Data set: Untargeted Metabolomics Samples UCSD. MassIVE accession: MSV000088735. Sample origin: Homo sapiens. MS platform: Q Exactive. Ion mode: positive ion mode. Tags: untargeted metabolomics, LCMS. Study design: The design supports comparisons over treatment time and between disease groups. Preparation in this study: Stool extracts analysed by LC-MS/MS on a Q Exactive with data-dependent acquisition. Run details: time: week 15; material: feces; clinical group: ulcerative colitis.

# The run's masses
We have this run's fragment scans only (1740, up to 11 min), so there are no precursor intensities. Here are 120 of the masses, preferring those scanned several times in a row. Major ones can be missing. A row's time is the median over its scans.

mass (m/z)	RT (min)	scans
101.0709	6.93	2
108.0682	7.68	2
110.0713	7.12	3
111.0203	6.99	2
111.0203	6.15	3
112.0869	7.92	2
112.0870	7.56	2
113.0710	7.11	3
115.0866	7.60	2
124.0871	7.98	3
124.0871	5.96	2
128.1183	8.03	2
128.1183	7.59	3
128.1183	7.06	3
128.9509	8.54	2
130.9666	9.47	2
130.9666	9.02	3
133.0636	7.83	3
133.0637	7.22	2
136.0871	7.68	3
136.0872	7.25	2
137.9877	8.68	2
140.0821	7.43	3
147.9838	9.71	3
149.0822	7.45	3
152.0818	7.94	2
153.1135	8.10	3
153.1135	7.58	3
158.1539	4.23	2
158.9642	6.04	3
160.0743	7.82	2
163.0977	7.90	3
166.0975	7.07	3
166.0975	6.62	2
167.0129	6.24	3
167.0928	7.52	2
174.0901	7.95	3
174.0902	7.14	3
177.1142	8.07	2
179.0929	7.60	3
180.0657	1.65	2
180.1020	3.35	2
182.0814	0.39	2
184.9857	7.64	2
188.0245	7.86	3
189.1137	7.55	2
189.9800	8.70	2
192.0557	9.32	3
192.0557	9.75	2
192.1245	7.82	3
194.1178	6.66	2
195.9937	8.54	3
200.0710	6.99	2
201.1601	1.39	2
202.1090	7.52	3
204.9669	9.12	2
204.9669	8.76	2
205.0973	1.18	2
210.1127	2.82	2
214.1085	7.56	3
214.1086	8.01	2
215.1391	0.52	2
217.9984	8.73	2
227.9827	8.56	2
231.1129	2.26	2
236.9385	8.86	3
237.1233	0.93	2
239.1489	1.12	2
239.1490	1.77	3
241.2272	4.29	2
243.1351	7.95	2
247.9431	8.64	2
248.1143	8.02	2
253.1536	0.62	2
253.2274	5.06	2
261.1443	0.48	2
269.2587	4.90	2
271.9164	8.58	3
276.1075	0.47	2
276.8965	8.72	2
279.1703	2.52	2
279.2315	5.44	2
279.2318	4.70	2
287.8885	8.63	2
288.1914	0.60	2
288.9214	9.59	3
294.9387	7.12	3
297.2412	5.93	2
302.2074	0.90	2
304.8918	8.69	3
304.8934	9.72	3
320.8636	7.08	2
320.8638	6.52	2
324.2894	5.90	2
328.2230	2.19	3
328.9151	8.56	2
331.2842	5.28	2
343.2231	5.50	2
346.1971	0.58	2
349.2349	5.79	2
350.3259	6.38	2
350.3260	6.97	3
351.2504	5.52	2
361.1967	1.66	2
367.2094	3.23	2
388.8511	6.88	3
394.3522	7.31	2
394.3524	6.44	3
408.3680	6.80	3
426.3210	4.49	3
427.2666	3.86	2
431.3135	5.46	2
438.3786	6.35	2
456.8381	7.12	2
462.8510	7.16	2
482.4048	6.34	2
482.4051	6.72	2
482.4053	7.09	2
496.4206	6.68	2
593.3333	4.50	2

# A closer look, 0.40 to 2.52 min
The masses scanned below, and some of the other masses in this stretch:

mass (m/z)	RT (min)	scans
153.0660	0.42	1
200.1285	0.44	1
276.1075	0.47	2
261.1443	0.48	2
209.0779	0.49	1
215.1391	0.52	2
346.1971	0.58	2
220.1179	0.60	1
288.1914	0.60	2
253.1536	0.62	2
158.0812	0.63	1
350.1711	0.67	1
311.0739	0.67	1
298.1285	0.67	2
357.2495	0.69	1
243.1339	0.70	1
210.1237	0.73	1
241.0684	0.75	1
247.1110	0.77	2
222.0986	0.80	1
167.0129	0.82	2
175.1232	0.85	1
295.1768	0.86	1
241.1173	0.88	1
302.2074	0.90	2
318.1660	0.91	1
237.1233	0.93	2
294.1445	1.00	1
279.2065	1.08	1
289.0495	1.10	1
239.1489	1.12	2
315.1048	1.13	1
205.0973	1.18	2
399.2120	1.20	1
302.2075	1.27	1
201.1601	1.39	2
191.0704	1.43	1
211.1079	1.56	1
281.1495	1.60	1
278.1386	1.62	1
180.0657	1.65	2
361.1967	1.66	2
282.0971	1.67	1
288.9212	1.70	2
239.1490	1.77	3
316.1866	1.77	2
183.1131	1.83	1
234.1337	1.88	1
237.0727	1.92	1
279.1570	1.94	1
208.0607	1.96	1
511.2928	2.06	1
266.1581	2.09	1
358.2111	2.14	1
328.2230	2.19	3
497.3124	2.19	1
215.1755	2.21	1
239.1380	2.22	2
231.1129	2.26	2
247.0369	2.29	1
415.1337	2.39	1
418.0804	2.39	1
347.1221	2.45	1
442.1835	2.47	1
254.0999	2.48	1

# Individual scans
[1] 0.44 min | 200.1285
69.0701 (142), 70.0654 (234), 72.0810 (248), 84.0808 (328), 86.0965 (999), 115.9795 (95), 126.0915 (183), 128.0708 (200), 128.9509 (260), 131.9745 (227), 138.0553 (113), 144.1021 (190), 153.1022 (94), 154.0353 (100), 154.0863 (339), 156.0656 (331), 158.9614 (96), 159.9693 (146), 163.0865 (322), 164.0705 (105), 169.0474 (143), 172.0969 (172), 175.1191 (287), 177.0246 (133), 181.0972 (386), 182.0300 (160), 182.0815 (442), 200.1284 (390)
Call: Likely formula C10H17NO3 ([M+H]+, ion C10H18NO3+). A better scan would help confirm this. Confidence 0.71.
Peak formulas, by exact mass: 69.0701 = C5H9+ (loss of C5H9NO3); 70.0654 = C4H8N+ (loss of C6H10O3); 72.0810 = C4H10N+ (loss of C6H8O3); 84.0808 = C5H10N+ (loss of C5H8O3); 86.0965 = C5H12N+ (loss of C5H6O3); 126.0915 = C7H12NO+ (loss of C3H6O2); 128.0708 = C6H10NO2+ (loss of C4H8O); 138.0553 = C7H8NO2+; 144.1021 = C7H14NO2+ (loss of C3H4O); 154.0863 = C8H12NO2+ (loss of C2H6O); 156.0656 = C7H10NO3+ (loss of C3H8); 172.0969 = C8H14NO3+ (loss of C2H4); 200.1284 = precursor

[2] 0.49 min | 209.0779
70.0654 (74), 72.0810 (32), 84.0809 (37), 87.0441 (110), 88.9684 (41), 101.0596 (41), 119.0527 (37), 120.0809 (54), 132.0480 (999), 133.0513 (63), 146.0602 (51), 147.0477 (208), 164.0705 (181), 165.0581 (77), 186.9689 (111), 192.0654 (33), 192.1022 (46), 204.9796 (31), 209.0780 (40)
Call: Small ions: 87.0441 C4H7O2+.

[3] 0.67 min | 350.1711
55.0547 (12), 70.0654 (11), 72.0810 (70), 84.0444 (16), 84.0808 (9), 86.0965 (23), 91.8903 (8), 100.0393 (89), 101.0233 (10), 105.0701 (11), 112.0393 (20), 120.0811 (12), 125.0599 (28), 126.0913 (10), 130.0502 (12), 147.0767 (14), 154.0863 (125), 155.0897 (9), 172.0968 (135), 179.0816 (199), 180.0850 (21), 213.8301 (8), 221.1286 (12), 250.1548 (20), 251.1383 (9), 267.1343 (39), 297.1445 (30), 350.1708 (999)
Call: Likely formula C17H23N3O5 ([M+H]+, ion C17H24N3O5+). Confidence 0.79.
Peak formulas, by exact mass: 55.0547 = C4H7+; 70.0654 = C4H8N+; 72.0810 = C4H10N+; 84.0444 = C4H6NO+; 84.0808 = C5H10N+; 86.0965 = C5H12N+; 100.0393 = C4H6NO2+; 101.0233 = C4H5O3+; 105.0701 = C8H9+; 112.0393 = C5H6NO2+; 120.0811 = C8H10N+; 125.0599 = C7H9O2+; 126.0913 = C7H12NO+; 130.0502 = C5H8NO3+; 147.0767 = C5H11N2O3+; 154.0863 = C8H12NO2+ (loss of C9H12N2O3); 172.0968 = C8H14NO3+ (loss of C9H10N2O2); 179.0816 = C9H11N2O2+ (loss of C8H13NO3); 221.1286 = C12H17N2O2+ (loss of C5H7NO3); 250.1548 = C13H20N3O2+ (loss of C4H4O3); 251.1383 = C13H19N2O3+ (loss of C4H5NO2); 267.1343 = C13H19N2O4+ (loss of C4H5NO); 297.1445 = C14H21N2O5+ (loss of C3H3N); 350.1708 = precursor

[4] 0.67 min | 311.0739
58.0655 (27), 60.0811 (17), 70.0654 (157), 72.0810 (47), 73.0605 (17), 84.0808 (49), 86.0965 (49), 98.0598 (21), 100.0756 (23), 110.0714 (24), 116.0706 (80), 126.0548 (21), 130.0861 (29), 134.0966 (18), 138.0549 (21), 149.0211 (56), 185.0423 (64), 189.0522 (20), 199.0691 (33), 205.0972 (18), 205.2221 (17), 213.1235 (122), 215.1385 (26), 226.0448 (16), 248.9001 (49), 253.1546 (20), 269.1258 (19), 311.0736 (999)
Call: Losses from the precursor: C6H10O5 to 149.0211. Small ions: 138.0549 C7H8NO2+, 130.0861 C6H12NO2+, 126.0548 C6H8NO2+, 116.0706 C5H10NO2+, 110.0714 C5H8N3+, 100.0756 C5H10NO+, 98.0598 C5H8NO+, 86.0965 C5H12N+, 84.0808 C5H10N+, 72.0810 C4H10N+, 70.0654 C4H8N+, 60.0811 C3H10N+, 58.0655 C3H8N+. Often a marker: 110.0714 (histidine immonium), 86.0965 (leucine or isoleucine immonium), 84.0808 (lysine or pipecolate immonium); isomers are possible.

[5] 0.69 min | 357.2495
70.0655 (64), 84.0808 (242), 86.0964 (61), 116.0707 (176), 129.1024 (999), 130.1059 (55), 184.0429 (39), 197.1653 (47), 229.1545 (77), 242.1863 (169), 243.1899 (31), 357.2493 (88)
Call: [M+H]+ of C17H32N4O4; a weak lead is Lys-Leu-Pro, CC(C)CC(NC(=O)C(N)CCCCN)C(=O)N1CCCC1C(=O)O or something close to it. Confidence 0.51. Likely class: Carboxylic acids and derivatives.
Peak formulas, by exact mass: 70.0655 = C4H8N+; 84.0808 = C5H10N+; 86.0964 = C5H12N+; 116.0707 = C5H10NO2+; 129.1024 = C6H13N2O+; 197.1653 = C11H21N2O+ (loss of C6H12N2O3); 229.1545 = C11H21N2O3+ (loss of C6H12N2O); 242.1863 = C12H24N3O2+ (loss of C5H9NO2); 357.2493 = precursor
Possible structures for C17H32N4O4 [M+H]+ (probability): Lys-Leu-Pro, CC(C)CC(NC(=O)C(N)CCCCN)C(=O)N1CCCC1C(=O)O (0.22); Lys-Ile-Pro, CCC(C)C(NC(=O)C(N)CCCCN)C(=O)N1CCCC1C(=O)O (0.15); none of these (0.63)

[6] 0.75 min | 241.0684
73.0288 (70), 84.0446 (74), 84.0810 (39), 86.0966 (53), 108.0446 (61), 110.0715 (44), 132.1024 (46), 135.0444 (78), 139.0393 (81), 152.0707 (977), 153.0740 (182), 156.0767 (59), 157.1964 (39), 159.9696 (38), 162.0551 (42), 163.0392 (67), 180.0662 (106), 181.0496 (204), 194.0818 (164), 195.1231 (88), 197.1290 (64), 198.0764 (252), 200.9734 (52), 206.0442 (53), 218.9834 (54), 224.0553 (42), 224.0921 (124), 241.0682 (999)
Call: Best ion formula, uncertain: C9H14NaO6+. Another ion of the same compound would help confirm this. Some main peaks are unassigned, so the spectrum may be mixed.

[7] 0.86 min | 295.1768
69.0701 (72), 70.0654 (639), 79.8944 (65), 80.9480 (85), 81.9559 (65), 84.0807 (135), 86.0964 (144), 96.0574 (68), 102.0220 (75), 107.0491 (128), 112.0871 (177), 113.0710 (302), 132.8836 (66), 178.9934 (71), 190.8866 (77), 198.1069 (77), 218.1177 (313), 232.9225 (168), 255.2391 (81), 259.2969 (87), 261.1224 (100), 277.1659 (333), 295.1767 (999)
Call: Losses from the precursor: H2O to 277.1659. Candidate ion formulas, none certain: C14H23N4O3+, score 0.67. The first would be C14H22N4O3 as [M+H]+. If C14H23N4O3+: fragments: 277.1659 C14H21N4O2+, 218.1177 C13H16NO2+, 113.0710 C5H9N2O+, 112.0871 C5H10N3+, 107.0491 C7H7O+, 86.0964 C5H12N+, 84.0807 C5H10N+, 70.0654 C4H8N+, 69.0701 C5H9+.

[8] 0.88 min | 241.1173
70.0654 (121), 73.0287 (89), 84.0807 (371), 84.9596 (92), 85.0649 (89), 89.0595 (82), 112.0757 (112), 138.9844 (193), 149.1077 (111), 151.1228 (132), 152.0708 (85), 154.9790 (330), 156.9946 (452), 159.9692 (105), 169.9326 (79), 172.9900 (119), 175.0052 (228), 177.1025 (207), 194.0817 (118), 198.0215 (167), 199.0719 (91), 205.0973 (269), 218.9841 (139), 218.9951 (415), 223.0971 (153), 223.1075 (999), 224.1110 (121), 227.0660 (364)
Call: Losses from the precursor: H2O to 223.1075, 2 H2O to 205.0973, CH2O2 + H2O to 177.1025, C5H7NO3 to 112.0757. Small ions: 152.0708 C8H10NO2+, 151.1228 C9H15N2+, 149.1077 C9H13N2+, 112.0757 C6H10NO+, 89.0595 C4H9O2+, 85.0649 C5H9O+, 84.0807 C5H10N+, 73.0287 C3H5O2+, 70.0654 C4H8N+. Often a marker: 84.0807 (lysine or pipecolate immonium); isomers are possible.

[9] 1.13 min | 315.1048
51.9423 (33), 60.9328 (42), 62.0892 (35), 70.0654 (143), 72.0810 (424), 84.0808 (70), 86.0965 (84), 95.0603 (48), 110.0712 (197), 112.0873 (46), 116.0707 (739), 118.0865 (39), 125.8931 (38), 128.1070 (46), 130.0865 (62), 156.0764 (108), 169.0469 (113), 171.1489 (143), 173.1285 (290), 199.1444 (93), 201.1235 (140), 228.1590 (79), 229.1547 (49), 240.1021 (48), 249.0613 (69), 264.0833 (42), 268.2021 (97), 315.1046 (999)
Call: Losses from the precursor: C6H10O4 to 169.0469. Small ions: 156.0764 C6H10N3O2+, 130.0865 C6H12NO2+, 128.1070 C7H14NO+, 118.0865 C5H12NO2+, 116.0707 C5H10NO2+, 112.0873 C5H10N3+, 110.0712 C5H8N3+, 95.0603 C5H7N2+, 86.0965 C5H12N+, 84.0808 C5H10N+, 72.0810 C4H10N+, 70.0654 C4H8N+. Often a marker: 110.0712 (histidine immonium), 70.0654 (proline immonium); isomers are possible.

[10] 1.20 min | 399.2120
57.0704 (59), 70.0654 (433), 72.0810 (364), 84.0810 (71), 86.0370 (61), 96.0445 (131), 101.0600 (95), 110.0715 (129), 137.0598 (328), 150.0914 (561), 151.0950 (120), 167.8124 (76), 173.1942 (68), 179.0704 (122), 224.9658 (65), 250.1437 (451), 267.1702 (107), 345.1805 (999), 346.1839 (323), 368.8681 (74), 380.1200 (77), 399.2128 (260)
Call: Losses from the precursor: 3 H2O to 345.1805, C5H8O4 to 267.1702. Small ions: 150.0914 C9H12NO+, 110.0715 C5H8N3+, 101.0600 C5H9O2+, 96.0445 C5H6NO+, 84.0810 C5H10N+, 72.0810 C4H10N+, 70.0654 C4H8N+, 57.0704 C4H9+. Often a marker: 70.0654 (proline immonium); isomers are possible. Candidate ion formulas, none certain: C19H31N2O7+, score 0.29.

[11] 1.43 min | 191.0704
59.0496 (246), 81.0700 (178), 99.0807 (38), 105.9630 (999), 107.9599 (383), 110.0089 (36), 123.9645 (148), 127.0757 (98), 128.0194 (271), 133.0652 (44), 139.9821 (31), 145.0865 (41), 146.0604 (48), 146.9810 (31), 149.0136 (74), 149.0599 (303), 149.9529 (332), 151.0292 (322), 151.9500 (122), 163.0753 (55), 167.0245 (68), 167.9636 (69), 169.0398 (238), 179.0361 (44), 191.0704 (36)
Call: Ion formula C11H11O3+; adduct and structure open. Another ion of the same compound would help confirm this. Some main peaks are unassigned, so the spectrum may be mixed.

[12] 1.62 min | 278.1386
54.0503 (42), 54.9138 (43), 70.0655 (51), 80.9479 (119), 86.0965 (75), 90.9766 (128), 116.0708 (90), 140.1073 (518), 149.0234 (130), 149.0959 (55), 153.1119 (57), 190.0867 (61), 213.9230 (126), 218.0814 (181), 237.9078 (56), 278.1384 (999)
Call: Likely formula C15H19NO4 ([M+H]+, ion C15H20NO4+). Confidence 0.70.
Peak formulas, by exact mass: 70.0655 = C4H8N+; 86.0965 = C5H12N+ (loss of C10H8O4); 116.0708 = C5H10NO2+ (loss of C10H10O2); 140.1073 = C8H14NO+ (loss of C7H6O3); 149.0234 = C8H5O3+ (loss of C7H15NO); 149.0959 = C10H13O+ (loss of C5H7NO3); 190.0867 = C11H12NO2+ (loss of C4H8O2); 218.0814 = C12H12NO3+ (loss of C3H8O); 278.1384 = precursor

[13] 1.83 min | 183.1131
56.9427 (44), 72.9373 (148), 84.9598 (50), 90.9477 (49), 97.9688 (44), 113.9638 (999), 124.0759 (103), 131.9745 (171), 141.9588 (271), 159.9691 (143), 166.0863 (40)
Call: Best ion formula, uncertain: C9H15N2O2+. This spectrum alone may not be enough to confirm it. Some main peaks are unassigned, so the spectrum may be mixed.

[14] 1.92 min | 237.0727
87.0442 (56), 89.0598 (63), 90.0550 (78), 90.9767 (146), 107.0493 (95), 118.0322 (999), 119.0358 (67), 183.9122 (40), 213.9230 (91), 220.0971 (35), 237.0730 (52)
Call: Small ions: 107.0493 C7H7O+, 90.0550 C3H8NO2+, 89.0598 C4H9O2+, 87.0442 C4H7O2+. Candidate ion formulas, none certain: C8H17N2O2S2+, score 0.18.

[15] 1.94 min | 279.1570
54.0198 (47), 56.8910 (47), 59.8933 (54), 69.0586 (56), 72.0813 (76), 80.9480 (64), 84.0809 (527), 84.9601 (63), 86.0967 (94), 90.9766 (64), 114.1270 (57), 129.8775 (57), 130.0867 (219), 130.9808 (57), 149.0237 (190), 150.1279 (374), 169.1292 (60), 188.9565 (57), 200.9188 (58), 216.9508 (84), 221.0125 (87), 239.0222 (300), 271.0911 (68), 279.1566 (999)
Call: Small ions: 150.1279 C10H16N+, 130.0867 C6H12NO2+, 86.0967 C5H12N+, 84.0809 C5H10N+, 72.0813 C4H10N+. Often a marker: 86.0967 (leucine or isoleucine immonium), 84.0809 (lysine or pipecolate immonium); isomers are possible.

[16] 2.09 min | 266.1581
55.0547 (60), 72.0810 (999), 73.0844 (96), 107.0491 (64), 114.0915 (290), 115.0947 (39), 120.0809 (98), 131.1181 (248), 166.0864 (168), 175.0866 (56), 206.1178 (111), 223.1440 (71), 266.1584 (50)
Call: [M+H]+ of C14H20N2O3, probably Feruloylputrescine, COc1cc(C=CC(=O)NCCCCN)ccc1O. Confidence 0.81. Likely class: Cinnamic acids and derivatives. The selected precursor is its M+1 isotope peak.

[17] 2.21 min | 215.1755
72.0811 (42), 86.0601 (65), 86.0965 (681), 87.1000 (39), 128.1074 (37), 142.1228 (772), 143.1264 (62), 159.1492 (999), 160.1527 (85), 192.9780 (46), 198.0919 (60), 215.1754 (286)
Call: [M+H]+ of C11H22N2O2, probably N-[5-(propanoylamino)pentyl]propanamide, CCC(=O)NCCCCCNC(=O)CC. Confidence 0.74. Likely class: Carboxylic acids and derivatives.
Peak formulas, by exact mass: 72.0811 = C4H10N+ (loss of C7H13NO2); 86.0601 = C4H8NO+ (loss of C7H15NO); 86.0965 = C5H12N+ (loss of C6H11NO2); 142.1228 = C8H16NO+ (loss of C3H7NO); 159.1492 = C8H19N2O+ (loss of C3H4O); 215.1754 = precursor
Possible structures for C11H22N2O2 [M+H]+ (probability): N-[5-(propanoylamino)pentyl]propanamide, CCC(=O)NCCCCCNC(=O)CC (0.74); none of these (0.26)

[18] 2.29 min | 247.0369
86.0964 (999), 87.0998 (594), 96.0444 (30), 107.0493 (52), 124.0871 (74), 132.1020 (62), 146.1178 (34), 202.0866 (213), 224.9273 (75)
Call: Small ions: 107.0493 C7H7O+.

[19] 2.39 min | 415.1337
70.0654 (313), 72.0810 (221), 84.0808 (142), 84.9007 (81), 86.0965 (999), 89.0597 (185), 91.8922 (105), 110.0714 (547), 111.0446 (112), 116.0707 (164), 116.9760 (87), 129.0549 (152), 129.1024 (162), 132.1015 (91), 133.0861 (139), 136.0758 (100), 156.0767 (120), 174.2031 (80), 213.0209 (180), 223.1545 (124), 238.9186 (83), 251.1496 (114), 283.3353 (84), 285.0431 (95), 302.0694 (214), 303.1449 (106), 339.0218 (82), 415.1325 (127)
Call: Small ions: 156.0767 C6H10N3O2+, 136.0758 C8H10NO+, 133.0861 C6H13O3+, 132.1015 C6H14NO2+, 129.1024 C6H13N2O+, 129.0549 C6H9O3+, 116.0707 C5H10NO2+, 111.0446 C6H7O2+, 110.0714 C5H8N3+, 89.0597 C4H9O2+, 86.0965 C5H12N+, 84.0808 C5H10N+, 72.0810 C4H10N+, 70.0654 C4H8N+. Often a marker: 110.0714 (histidine immonium), 89.0597 (polyethylene glycol unit), 86.0965 (leucine or isoleucine immonium); isomers are possible.

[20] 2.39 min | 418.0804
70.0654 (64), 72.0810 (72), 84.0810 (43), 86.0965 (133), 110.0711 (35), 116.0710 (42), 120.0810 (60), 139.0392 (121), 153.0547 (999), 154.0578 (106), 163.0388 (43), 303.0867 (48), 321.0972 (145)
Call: Small ions: 153.0547 C8H9O3+, 139.0392 C7H7O3+, 120.0810 C8H10N+, 86.0965 C5H12N+, 72.0810 C4H10N+, 70.0654 C4H8N+.

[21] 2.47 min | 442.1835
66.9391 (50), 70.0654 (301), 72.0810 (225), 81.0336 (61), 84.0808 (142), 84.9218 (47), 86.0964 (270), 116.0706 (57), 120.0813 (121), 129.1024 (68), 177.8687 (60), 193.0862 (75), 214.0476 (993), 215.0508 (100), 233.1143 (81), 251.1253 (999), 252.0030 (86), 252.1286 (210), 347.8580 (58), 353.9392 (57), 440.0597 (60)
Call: Small ions: 129.1024 C6H13N2O+, 120.0813 C8H10N+, 116.0706 C5H10NO2+, 86.0964 C5H12N+, 84.0808 C5H10N+, 81.0336 C5H5O+, 72.0810 C4H10N+, 70.0654 C4H8N+. Often a marker: 86.0964 (leucine or isoleucine immonium), 70.0654 (proline immonium); isomers are possible.

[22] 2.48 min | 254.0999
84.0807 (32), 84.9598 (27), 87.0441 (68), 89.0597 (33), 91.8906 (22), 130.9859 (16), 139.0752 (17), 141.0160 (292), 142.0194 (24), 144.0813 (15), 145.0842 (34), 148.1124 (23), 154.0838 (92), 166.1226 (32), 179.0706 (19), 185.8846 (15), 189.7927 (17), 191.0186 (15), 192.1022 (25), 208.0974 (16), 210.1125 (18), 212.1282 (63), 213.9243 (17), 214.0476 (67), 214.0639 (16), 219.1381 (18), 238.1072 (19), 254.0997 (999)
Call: Best ion formula, uncertain: C10H17NNaO5+. Confidence 0.55.
Peak formulas, by exact mass: 84.0807 = C5H10N+ (loss of C5H7NaO5); 87.0441 = C4H7O2+ (loss of C6H10NNaO3); 89.0597 = C4H9O2+ (loss of C6H8NNaO3); 139.0752 = C8H11O2+ (loss of C2H6NNaO3); 141.0160 = C4H6NaO4+ (loss of C6H11NO); 154.0838 = C6H13NNaO2+ (loss of C4H4O3); 179.0706 = C10H11O3+; 254.0997 = precursor

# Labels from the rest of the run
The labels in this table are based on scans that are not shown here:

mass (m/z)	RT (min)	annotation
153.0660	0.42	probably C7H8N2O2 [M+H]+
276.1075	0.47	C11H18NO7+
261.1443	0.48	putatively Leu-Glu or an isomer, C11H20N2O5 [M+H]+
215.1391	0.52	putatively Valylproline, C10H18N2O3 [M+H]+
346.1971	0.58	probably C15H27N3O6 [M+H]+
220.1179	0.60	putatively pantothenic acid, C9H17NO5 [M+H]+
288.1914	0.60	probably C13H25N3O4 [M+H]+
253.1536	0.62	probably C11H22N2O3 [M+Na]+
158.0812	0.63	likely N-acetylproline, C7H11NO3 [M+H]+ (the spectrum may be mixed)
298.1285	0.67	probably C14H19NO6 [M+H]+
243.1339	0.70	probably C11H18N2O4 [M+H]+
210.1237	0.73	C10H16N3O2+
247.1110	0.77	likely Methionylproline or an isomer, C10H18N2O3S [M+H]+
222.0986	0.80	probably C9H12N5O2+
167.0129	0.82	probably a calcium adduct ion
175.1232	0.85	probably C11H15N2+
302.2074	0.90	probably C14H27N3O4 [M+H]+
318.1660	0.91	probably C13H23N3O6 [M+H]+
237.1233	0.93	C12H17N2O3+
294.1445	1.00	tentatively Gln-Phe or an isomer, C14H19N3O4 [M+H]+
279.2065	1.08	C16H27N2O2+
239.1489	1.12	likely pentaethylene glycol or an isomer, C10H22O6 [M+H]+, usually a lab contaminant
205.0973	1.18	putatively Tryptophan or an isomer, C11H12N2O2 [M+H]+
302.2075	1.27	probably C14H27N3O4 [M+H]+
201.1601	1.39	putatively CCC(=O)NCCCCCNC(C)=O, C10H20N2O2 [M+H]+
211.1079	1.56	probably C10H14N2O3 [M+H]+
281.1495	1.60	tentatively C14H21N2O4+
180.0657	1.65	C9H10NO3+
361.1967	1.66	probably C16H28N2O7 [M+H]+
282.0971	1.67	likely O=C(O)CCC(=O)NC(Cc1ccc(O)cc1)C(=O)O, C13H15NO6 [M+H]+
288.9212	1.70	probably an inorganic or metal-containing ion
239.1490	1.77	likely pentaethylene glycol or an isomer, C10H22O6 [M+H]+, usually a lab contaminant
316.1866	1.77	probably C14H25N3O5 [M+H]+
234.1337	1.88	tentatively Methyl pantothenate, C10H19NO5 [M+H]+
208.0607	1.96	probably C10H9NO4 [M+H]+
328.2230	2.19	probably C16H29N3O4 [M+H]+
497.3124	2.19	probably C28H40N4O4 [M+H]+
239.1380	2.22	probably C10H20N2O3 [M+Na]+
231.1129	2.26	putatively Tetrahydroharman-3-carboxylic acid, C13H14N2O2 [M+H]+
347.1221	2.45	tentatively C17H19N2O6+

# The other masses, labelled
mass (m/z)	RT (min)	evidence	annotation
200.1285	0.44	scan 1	probably C10H17NO3 [M+H]+
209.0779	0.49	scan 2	unlabelled
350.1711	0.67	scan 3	probably C17H23N3O5 [M+H]+
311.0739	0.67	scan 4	unlabelled
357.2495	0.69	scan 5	tentatively Lys-Leu-Pro or an isomer, C17H32N4O4 [M+H]+
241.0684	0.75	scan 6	tentatively C9H14NaO6+ (the spectrum may be mixed)
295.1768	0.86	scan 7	unlabelled
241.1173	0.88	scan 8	unlabelled
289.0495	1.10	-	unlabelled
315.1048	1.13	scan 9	unlabelled
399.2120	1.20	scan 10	unlabelled
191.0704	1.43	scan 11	probably C11H11O3+ (the spectrum may be mixed)
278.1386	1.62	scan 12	probably C15H19NO4 [M+H]+
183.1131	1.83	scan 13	tentatively C9H15N2O2+ (the spectrum may be mixed)
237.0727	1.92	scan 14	unlabelled
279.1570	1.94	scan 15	unlabelled
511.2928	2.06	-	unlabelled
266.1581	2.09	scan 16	perhaps an isotope peak of C14H21N2O3+
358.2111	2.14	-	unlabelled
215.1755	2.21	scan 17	likely N-[5-(propanoylamino)pentyl]propanamide, C11H22N2O2 [M+H]+, usually a lab contaminant
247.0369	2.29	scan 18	unlabelled
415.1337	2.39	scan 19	unlabelled
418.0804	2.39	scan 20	unlabelled
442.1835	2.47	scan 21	unlabelled
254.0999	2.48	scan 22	tentatively C10H17NNaO5+